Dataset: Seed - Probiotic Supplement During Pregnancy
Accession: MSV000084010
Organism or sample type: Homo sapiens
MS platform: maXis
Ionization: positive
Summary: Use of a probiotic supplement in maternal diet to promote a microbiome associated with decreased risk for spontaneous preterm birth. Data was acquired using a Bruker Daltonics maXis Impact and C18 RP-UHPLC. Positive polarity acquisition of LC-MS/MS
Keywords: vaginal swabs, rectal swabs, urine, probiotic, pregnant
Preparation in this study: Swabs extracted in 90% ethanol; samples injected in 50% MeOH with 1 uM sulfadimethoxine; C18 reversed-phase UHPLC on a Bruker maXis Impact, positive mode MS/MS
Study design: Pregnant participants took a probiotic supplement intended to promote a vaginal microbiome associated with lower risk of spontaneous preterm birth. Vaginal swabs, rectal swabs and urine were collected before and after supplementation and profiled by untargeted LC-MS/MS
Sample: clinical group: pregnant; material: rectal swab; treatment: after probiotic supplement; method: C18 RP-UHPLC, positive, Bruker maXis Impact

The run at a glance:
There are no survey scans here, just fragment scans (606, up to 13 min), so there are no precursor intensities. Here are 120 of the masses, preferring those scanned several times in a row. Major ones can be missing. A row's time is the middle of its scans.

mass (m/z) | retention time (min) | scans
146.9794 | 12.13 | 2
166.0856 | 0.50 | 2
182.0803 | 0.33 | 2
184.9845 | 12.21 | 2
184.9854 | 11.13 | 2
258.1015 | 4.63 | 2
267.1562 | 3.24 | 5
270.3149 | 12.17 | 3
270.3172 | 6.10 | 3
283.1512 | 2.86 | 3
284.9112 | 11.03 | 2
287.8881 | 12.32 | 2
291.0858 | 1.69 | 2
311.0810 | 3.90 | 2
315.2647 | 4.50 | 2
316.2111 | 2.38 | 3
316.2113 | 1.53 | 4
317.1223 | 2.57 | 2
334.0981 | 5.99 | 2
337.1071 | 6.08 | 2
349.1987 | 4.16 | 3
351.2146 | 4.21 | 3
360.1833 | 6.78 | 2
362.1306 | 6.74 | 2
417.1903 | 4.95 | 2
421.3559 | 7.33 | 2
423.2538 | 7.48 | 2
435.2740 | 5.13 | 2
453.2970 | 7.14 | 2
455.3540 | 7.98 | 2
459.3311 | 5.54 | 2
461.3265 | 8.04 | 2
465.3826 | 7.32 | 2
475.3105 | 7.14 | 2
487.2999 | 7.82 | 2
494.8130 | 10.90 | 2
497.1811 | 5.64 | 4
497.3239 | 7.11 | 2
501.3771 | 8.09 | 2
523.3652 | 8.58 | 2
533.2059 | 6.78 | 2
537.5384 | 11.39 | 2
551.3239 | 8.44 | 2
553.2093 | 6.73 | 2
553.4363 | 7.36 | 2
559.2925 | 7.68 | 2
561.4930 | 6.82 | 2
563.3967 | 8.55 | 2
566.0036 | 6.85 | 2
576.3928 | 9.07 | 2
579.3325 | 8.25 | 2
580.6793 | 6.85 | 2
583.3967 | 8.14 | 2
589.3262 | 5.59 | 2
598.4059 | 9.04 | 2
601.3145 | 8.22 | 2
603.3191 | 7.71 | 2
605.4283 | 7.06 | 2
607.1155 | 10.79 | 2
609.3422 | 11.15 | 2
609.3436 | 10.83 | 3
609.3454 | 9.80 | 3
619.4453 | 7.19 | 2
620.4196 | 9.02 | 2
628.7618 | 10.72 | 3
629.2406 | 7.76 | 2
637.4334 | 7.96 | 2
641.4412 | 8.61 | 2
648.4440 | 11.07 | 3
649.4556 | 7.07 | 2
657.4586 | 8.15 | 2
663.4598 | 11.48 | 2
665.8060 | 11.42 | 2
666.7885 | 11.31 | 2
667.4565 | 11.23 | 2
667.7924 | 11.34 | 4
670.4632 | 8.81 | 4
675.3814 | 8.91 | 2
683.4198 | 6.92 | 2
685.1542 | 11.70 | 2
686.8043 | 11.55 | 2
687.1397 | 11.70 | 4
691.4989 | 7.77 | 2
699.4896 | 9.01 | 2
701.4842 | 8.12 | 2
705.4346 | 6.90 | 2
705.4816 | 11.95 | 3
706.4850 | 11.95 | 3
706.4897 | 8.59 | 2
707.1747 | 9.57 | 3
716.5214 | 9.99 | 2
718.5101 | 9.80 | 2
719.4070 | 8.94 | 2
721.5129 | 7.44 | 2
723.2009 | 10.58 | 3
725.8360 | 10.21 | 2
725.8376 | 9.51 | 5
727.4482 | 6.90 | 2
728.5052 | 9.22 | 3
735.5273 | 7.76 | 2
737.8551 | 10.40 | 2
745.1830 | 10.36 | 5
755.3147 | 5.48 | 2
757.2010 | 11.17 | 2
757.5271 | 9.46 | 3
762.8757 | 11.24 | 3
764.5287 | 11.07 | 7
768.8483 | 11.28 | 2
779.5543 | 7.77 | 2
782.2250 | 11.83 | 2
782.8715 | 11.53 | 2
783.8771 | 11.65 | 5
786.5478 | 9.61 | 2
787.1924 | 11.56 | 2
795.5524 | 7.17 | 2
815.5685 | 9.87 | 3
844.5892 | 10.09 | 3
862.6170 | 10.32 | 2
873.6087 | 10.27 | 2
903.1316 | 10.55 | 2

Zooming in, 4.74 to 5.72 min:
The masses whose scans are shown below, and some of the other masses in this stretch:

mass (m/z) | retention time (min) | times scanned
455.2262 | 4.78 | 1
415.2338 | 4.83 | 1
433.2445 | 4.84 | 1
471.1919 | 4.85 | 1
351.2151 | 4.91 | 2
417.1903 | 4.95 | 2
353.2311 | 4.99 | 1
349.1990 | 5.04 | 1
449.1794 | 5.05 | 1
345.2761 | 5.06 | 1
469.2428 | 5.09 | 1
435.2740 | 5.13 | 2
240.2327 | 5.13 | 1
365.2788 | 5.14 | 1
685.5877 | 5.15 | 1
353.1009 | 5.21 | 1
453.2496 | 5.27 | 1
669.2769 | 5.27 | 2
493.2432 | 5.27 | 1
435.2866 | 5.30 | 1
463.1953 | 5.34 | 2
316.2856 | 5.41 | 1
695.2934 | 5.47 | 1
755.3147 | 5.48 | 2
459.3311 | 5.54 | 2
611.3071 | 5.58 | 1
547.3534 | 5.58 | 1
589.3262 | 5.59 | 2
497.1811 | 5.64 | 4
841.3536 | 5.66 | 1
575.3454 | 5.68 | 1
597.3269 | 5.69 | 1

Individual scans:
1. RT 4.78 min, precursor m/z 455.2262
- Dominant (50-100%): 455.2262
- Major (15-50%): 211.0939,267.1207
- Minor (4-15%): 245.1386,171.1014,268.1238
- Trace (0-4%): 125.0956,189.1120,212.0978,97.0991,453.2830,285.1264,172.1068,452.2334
Ion formula probably C21H36NaO9+.
Peaks: 455.2262 precursor | 211.0939 C9H16NaO4+ | 189.1120 C9H17O4+

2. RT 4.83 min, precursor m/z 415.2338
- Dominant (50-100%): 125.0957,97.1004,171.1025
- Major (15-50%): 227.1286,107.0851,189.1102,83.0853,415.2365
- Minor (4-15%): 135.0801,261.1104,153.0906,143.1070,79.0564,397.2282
Ion formula probably C21H35O8+.
Peaks: 415.2365 precursor | 227.1286 C12H19O4+ | 189.1102 C9H17O4+ | 171.1025 C9H15O3+ | 153.0906 C9H13O2+ | 143.1070 C8H15O2+ | 135.0801 C9H11O+ | 125.0957 C8H13O+ | 107.0851 C8H11+ | 97.1004 C7H13+ | 83.0853 C6H11+

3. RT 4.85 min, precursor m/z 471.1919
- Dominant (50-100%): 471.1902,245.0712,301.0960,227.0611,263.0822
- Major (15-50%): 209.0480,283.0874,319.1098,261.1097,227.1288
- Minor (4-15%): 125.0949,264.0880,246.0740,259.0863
Ranked ion formulas (unconfirmed): C28H27N2O5+, score 0.25; C21H32N2O8P+, score 0.12. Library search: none.

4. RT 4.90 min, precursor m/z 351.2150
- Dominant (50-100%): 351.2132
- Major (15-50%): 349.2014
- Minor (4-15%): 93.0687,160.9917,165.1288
Ion formula probably C18H32NaO5+. This scan alone may not settle the call.

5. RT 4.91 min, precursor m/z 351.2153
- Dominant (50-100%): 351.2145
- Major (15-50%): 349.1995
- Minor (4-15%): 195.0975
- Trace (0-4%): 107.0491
Ion formula probably C18H32NaO5+. This scan alone may not settle the call.

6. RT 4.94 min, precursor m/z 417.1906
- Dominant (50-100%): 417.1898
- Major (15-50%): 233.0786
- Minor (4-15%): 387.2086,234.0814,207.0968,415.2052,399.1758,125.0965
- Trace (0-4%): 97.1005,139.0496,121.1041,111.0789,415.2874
Ion C21H30NaO7+, likely [M+Na]+ of C21H30O7; structure open. This scan alone may not settle the call.
Peaks: 417.1898 precursor | 399.1758 C21H28NaO6+ loss of H2O | 125.0965 C8H13O+ | 97.1005 C7H13+

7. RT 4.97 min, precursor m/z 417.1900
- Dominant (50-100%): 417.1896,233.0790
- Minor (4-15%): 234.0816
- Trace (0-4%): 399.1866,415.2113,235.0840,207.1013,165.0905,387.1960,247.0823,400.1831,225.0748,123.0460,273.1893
Ion C21H30NaO7+, likely [M+Na]+ of C21H30O7; structure open. This scan alone may not settle the call.
Peaks: 417.1896 precursor | 247.0823 C10H15O7+

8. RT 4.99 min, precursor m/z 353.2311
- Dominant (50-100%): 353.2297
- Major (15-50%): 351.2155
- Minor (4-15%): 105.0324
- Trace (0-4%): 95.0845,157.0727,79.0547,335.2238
Ion formula probably C18H34NaO5+. This scan alone may not settle the call.

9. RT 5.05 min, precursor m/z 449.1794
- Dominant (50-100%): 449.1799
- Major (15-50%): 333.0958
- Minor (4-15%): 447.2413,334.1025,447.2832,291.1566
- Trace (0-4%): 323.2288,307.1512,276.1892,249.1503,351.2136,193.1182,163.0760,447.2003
Ion formula probably C21H30NaO9+. This scan alone may not settle the call.
Peaks: 449.1799 precursor | 333.0958 C15H18NaO7+ | 249.1503 C15H21O3+ | 193.1182 C10H18NaO2+ | 163.0760 C10H11O2+

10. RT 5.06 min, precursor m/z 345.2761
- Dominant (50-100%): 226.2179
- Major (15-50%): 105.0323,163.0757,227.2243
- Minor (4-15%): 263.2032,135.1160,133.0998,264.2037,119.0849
Likely CCCCCCCCCCCC(=O)NCCN(CCO)CC(=O)O or a close isomer (C18H36N2O4, [M+H]+).
Peaks: 263.2032 C17H27O2+ | 226.2179 C14H28NO+ | 163.0757 C10H11O2+ | 135.1160 C10H15+ | 133.0998 C10H13+ | 119.0849 C9H11+ | 105.0323 C7H5O+

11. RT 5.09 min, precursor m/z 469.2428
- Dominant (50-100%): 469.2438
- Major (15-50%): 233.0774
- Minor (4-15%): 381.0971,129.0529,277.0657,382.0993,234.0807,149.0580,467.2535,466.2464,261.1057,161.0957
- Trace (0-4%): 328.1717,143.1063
Ion formula probably C22H38NaO9+.
Peaks: 469.2438 precursor | 233.0774 C11H14NaO4+ | 149.0580 C7H10NaO2+ | 143.1063 C8H15O2+

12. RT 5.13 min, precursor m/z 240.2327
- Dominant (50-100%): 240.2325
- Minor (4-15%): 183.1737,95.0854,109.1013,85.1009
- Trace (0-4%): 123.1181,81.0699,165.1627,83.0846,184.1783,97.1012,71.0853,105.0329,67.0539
Ion formula probably C15H30NO+.
Peaks: 240.2325 precursor | 183.1737 C12H23O+ loss of C3H7N | 165.1627 C12H21+ loss of C3H9NO | 123.1181 C9H15+ | 109.1013 C8H13+ | 97.1012 C7H13+ | 95.0854 C7H11+ | 85.1009 C6H13+ | 83.0846 C6H11+ | 81.0699 C6H9+ | 71.0853 C5H11+ | 67.0539 C5H7+

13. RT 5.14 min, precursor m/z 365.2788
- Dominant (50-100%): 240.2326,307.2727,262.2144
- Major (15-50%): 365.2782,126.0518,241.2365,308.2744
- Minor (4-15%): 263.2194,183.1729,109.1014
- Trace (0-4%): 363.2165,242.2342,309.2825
[M+Na]+ of C19H38N2O3: Lauramidopropyl betaine, CCCCCCCCCCCC(=O)NCCC[N+](C)(C)CC(=O)[O-], or an isomer much like it.
Peaks: 365.2782 precursor | 240.2326 C15H30NO+ | 183.1729 C12H23O+ | 126.0518 C4H9NNaO2+ | 109.1014 C8H13+

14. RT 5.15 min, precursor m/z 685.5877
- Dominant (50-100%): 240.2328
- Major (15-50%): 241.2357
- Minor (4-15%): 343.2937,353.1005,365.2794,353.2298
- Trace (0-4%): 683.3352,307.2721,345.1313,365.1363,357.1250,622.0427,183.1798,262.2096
Elutes with scan 13, and together they fit one molecule, C19H38N2O3, as [M+Na]+ there and [2M+H]+ here. So this ion is probably C38H77N4O6+.
Peaks: 343.2937 C19H39N2O3+ | 240.2328 C15H30NO+

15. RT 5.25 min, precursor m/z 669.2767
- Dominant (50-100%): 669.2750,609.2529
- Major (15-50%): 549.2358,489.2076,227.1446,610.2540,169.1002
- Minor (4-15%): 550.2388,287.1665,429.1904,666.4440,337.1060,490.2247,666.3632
Ion C30H46NaO15+, likely [M+Na]+ of C30H46O15; structure open. This scan alone may not settle the call.
Peaks: 669.2750 precursor | 609.2529 C28H42NaO13+ loss of C2H4O2 | 489.2076 C24H34NaO9+ | 429.1904 C22H30NaO7+ | 287.1665 C18H23O3+ | 227.1446 C16H19O+

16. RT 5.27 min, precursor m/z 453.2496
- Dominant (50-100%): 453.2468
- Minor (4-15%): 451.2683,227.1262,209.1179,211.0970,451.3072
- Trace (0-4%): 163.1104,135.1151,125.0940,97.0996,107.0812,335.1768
Ion formula probably C23H34N4NaO4+. Another ion of the same compound would help confirm this.
Peaks: 453.2468 precursor | 209.1179 C12H17O3+ | 125.0940 C6H14NaO+ | 107.0812 C3H11N2O2+ | 97.0996 C7H13+

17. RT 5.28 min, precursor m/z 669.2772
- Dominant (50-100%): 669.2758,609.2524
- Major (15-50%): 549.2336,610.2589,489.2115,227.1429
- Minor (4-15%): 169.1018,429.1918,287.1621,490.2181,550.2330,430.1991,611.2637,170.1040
Ion formula probably C30H46NaO15+. This scan alone may not settle the call.
Peaks: 669.2758 precursor | 609.2524 C28H42NaO13+ loss of C2H4O2 | 489.2115 C24H34NaO9+ | 429.1918 C22H30NaO7+ | 169.1018 C13H13+

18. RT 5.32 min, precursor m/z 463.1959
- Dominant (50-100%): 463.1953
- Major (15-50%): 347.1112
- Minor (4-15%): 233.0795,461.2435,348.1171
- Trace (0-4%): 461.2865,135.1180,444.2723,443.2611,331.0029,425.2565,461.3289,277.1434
Ion C22H32NaO9+, likely [M+Na]+ of C22H32O9; structure open.
Peaks: 463.1953 precursor | 347.1112 C16H20NaO7+ | 135.1180 C10H15+

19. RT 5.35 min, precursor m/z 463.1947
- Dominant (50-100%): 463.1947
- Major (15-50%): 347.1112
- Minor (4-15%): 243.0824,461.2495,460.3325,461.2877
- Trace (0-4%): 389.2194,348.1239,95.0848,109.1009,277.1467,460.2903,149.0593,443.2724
Ion C22H32NaO9+, likely [M+Na]+ of C22H32O9; structure open. This scan alone may not settle the call.
Peaks: 463.1947 precursor | 347.1112 C16H20NaO7+ | 277.1467 C16H21O4+

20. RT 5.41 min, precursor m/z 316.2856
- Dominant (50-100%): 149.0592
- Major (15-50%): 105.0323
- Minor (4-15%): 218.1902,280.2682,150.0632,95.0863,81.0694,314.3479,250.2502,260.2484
Ion C18H38NO3+, likely [M+H]+ of C18H37NO3; structure open.

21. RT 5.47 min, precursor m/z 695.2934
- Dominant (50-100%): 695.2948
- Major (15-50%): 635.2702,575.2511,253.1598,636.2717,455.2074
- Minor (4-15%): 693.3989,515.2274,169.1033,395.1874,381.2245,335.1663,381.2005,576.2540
Losses from the precursor: C2H4O2 to 635.2702, C6H12O6 to 515.2274. No formula scored well. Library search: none.

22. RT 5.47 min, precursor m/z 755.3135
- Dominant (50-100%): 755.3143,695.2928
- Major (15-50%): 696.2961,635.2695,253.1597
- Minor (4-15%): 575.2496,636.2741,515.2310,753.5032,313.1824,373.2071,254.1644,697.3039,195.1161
Ion formula probably C34H52NaO17+.
Peaks: 755.3143 precursor | 575.2496 C28H40NaO11+ | 373.2071 C15H33O10+ | 313.1824 C20H25O3+

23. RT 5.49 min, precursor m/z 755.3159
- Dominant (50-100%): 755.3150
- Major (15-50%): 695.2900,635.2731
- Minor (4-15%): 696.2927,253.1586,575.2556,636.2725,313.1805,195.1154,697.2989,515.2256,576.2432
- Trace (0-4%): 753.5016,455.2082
Ion formula probably C34H52NaO17+.
Peaks: 755.3150 precursor | 695.2900 C32H48NaO15+ loss of C2H4O2 | 515.2256 C26H36NaO9+

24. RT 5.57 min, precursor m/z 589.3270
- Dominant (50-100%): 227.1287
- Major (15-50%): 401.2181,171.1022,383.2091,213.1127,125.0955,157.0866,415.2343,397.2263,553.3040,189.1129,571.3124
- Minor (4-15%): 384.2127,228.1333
Ion formula probably C29H49O12+.
Peaks: 571.3124 C29H47O11+ loss of H2O | 553.3040 C29H45O10+ loss of 2 H2O | 415.2343 C21H35O8+ | 401.2181 C20H33O8+ | 397.2263 C21H33O7+ | 383.2091 C20H31O7+ | 227.1287 C12H19O4+ | 213.1127 C11H17O4+ | 189.1129 C9H17O4+ | 171.1022 C9H15O3+ | 157.0866 C8H13O3+ | 125.0955 C8H13O+

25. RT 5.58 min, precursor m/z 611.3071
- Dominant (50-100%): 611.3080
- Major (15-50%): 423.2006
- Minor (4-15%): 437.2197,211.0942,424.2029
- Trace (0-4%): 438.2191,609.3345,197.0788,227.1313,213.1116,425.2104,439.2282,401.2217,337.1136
Ion formula probably C29H48NaO12+.
Peaks: 611.3080 precursor | 425.2104 C20H34NaO8+ | 401.2217 C20H33O8+ | 211.0942 C9H16NaO4+

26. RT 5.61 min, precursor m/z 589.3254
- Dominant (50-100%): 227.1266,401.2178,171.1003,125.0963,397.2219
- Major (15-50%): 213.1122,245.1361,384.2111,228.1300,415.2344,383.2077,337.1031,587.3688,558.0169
Ion formula probably C29H49O12+.
Peaks: 415.2344 C21H35O8+ | 401.2178 C20H33O8+ | 397.2219 C21H33O7+ | 383.2077 C20H31O7+ | 245.1361 C12H21O5+ | 227.1266 C12H19O4+ | 213.1122 C11H17O4+ | 171.1003 C9H15O3+ | 125.0963 C8H13O+

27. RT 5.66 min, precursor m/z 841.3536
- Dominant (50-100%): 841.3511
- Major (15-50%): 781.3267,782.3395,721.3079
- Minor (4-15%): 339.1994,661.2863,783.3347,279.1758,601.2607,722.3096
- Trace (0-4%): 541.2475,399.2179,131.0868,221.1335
Losses from the precursor: C2H4O2 to 781.3267, C6H12O6 to 661.2863. No formula scored well. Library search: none.

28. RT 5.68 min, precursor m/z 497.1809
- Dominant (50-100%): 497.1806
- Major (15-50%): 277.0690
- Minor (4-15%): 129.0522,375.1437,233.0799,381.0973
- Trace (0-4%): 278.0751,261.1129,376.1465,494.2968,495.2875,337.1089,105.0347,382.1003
Ion C25H30NaO9+, likely [M+Na]+ of C25H30O9; structure open. Likely class: Benzene and substituted derivatives.
Peaks: 497.1806 precursor | 381.0973 C19H18NaO7+ | 129.0522 C4H10NaO3+ | 105.0347 C7H5O+

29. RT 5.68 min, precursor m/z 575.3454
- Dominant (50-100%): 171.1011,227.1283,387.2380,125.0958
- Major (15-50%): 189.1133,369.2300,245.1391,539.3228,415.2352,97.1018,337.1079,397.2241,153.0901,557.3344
Ion formula probably C29H51O11+.
Peaks: 557.3344 C29H49O10+ loss of H2O | 539.3228 C29H47O9+ loss of 2 H2O | 415.2352 C21H35O8+ | 397.2241 C21H33O7+ | 387.2380 C20H35O7+ | 369.2300 C20H33O6+ | 245.1391 C12H21O5+ | 227.1283 C12H19O4+ | 189.1133 C9H17O4+ | 171.1011 C9H15O3+ | 153.0901 C9H13O2+ | 125.0958 C8H13O+ | 97.1018 C7H13+

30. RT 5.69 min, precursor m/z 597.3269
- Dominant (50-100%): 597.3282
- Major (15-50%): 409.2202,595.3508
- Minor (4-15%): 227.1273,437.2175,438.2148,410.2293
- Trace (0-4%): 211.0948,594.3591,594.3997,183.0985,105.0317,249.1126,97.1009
Ion formula probably C29H50NaO11+.
Peaks: 597.3282 precursor | 437.2175 C21H34NaO8+ | 183.0985 C8H16NaO3+ | 105.0317 C5H6NaO+ | 97.1009 C7H13+

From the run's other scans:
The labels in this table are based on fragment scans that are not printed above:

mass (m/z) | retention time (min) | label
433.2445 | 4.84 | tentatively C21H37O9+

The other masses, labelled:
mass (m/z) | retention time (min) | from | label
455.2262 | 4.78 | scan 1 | tentatively C21H36NaO9+
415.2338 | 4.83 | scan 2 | tentatively C21H35O8+
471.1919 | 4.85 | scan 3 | no label
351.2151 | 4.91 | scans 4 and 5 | tentatively C18H32NaO5+
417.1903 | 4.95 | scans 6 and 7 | probably C21H30O7 [M+Na]+
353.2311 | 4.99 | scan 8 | tentatively C18H34NaO5+
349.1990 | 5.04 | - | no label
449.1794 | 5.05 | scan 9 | tentatively C21H30NaO9+
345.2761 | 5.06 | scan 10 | likely CCCCCCCCCCCC(=O)NCCN(CCO)CC(=O)O or an isomer, C18H36N2O4 [M+H]+, usually a lab contaminant
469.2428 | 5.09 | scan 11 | tentatively C22H38NaO9+
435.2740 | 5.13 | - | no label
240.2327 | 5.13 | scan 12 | tentatively C15H30NO+
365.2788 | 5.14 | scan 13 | Lauramidopropyl betaine or an isomer, C19H38N2O3 [M+Na]+, usually a lab contaminant
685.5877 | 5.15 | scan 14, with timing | probably [2M+H]+ of the molecule that gives 365.2788 (Lauramidopropyl betaine or an isomer), usually a lab contaminant
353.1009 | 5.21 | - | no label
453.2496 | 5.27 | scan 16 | tentatively C23H34N4NaO4+
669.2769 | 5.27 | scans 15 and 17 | probably C30H46O15 [M+Na]+
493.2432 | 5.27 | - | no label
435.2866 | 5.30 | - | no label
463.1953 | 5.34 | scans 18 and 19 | probably C22H32O9 [M+Na]+
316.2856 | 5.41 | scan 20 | probably C18H37NO3 [M+H]+
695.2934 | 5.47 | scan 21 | no label
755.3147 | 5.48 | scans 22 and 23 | tentatively C34H52NaO17+
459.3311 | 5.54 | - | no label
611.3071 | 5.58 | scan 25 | tentatively C29H48NaO12+
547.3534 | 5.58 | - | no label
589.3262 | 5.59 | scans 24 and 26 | tentatively C29H49O12+
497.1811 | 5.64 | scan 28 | probably C25H30O9 [M+Na]+
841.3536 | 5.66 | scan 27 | no label
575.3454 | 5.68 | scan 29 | tentatively C29H51O11+
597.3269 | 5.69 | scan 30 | tentatively C29H50NaO11+

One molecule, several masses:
- At 5.14 min, 2 masses probably come from one molecule, Lauramidopropyl betaine or an isomer (C19H38N2O3), usually a lab contaminant: 365.2788 [M+Na]+ and 685.5877 [2M+H]+.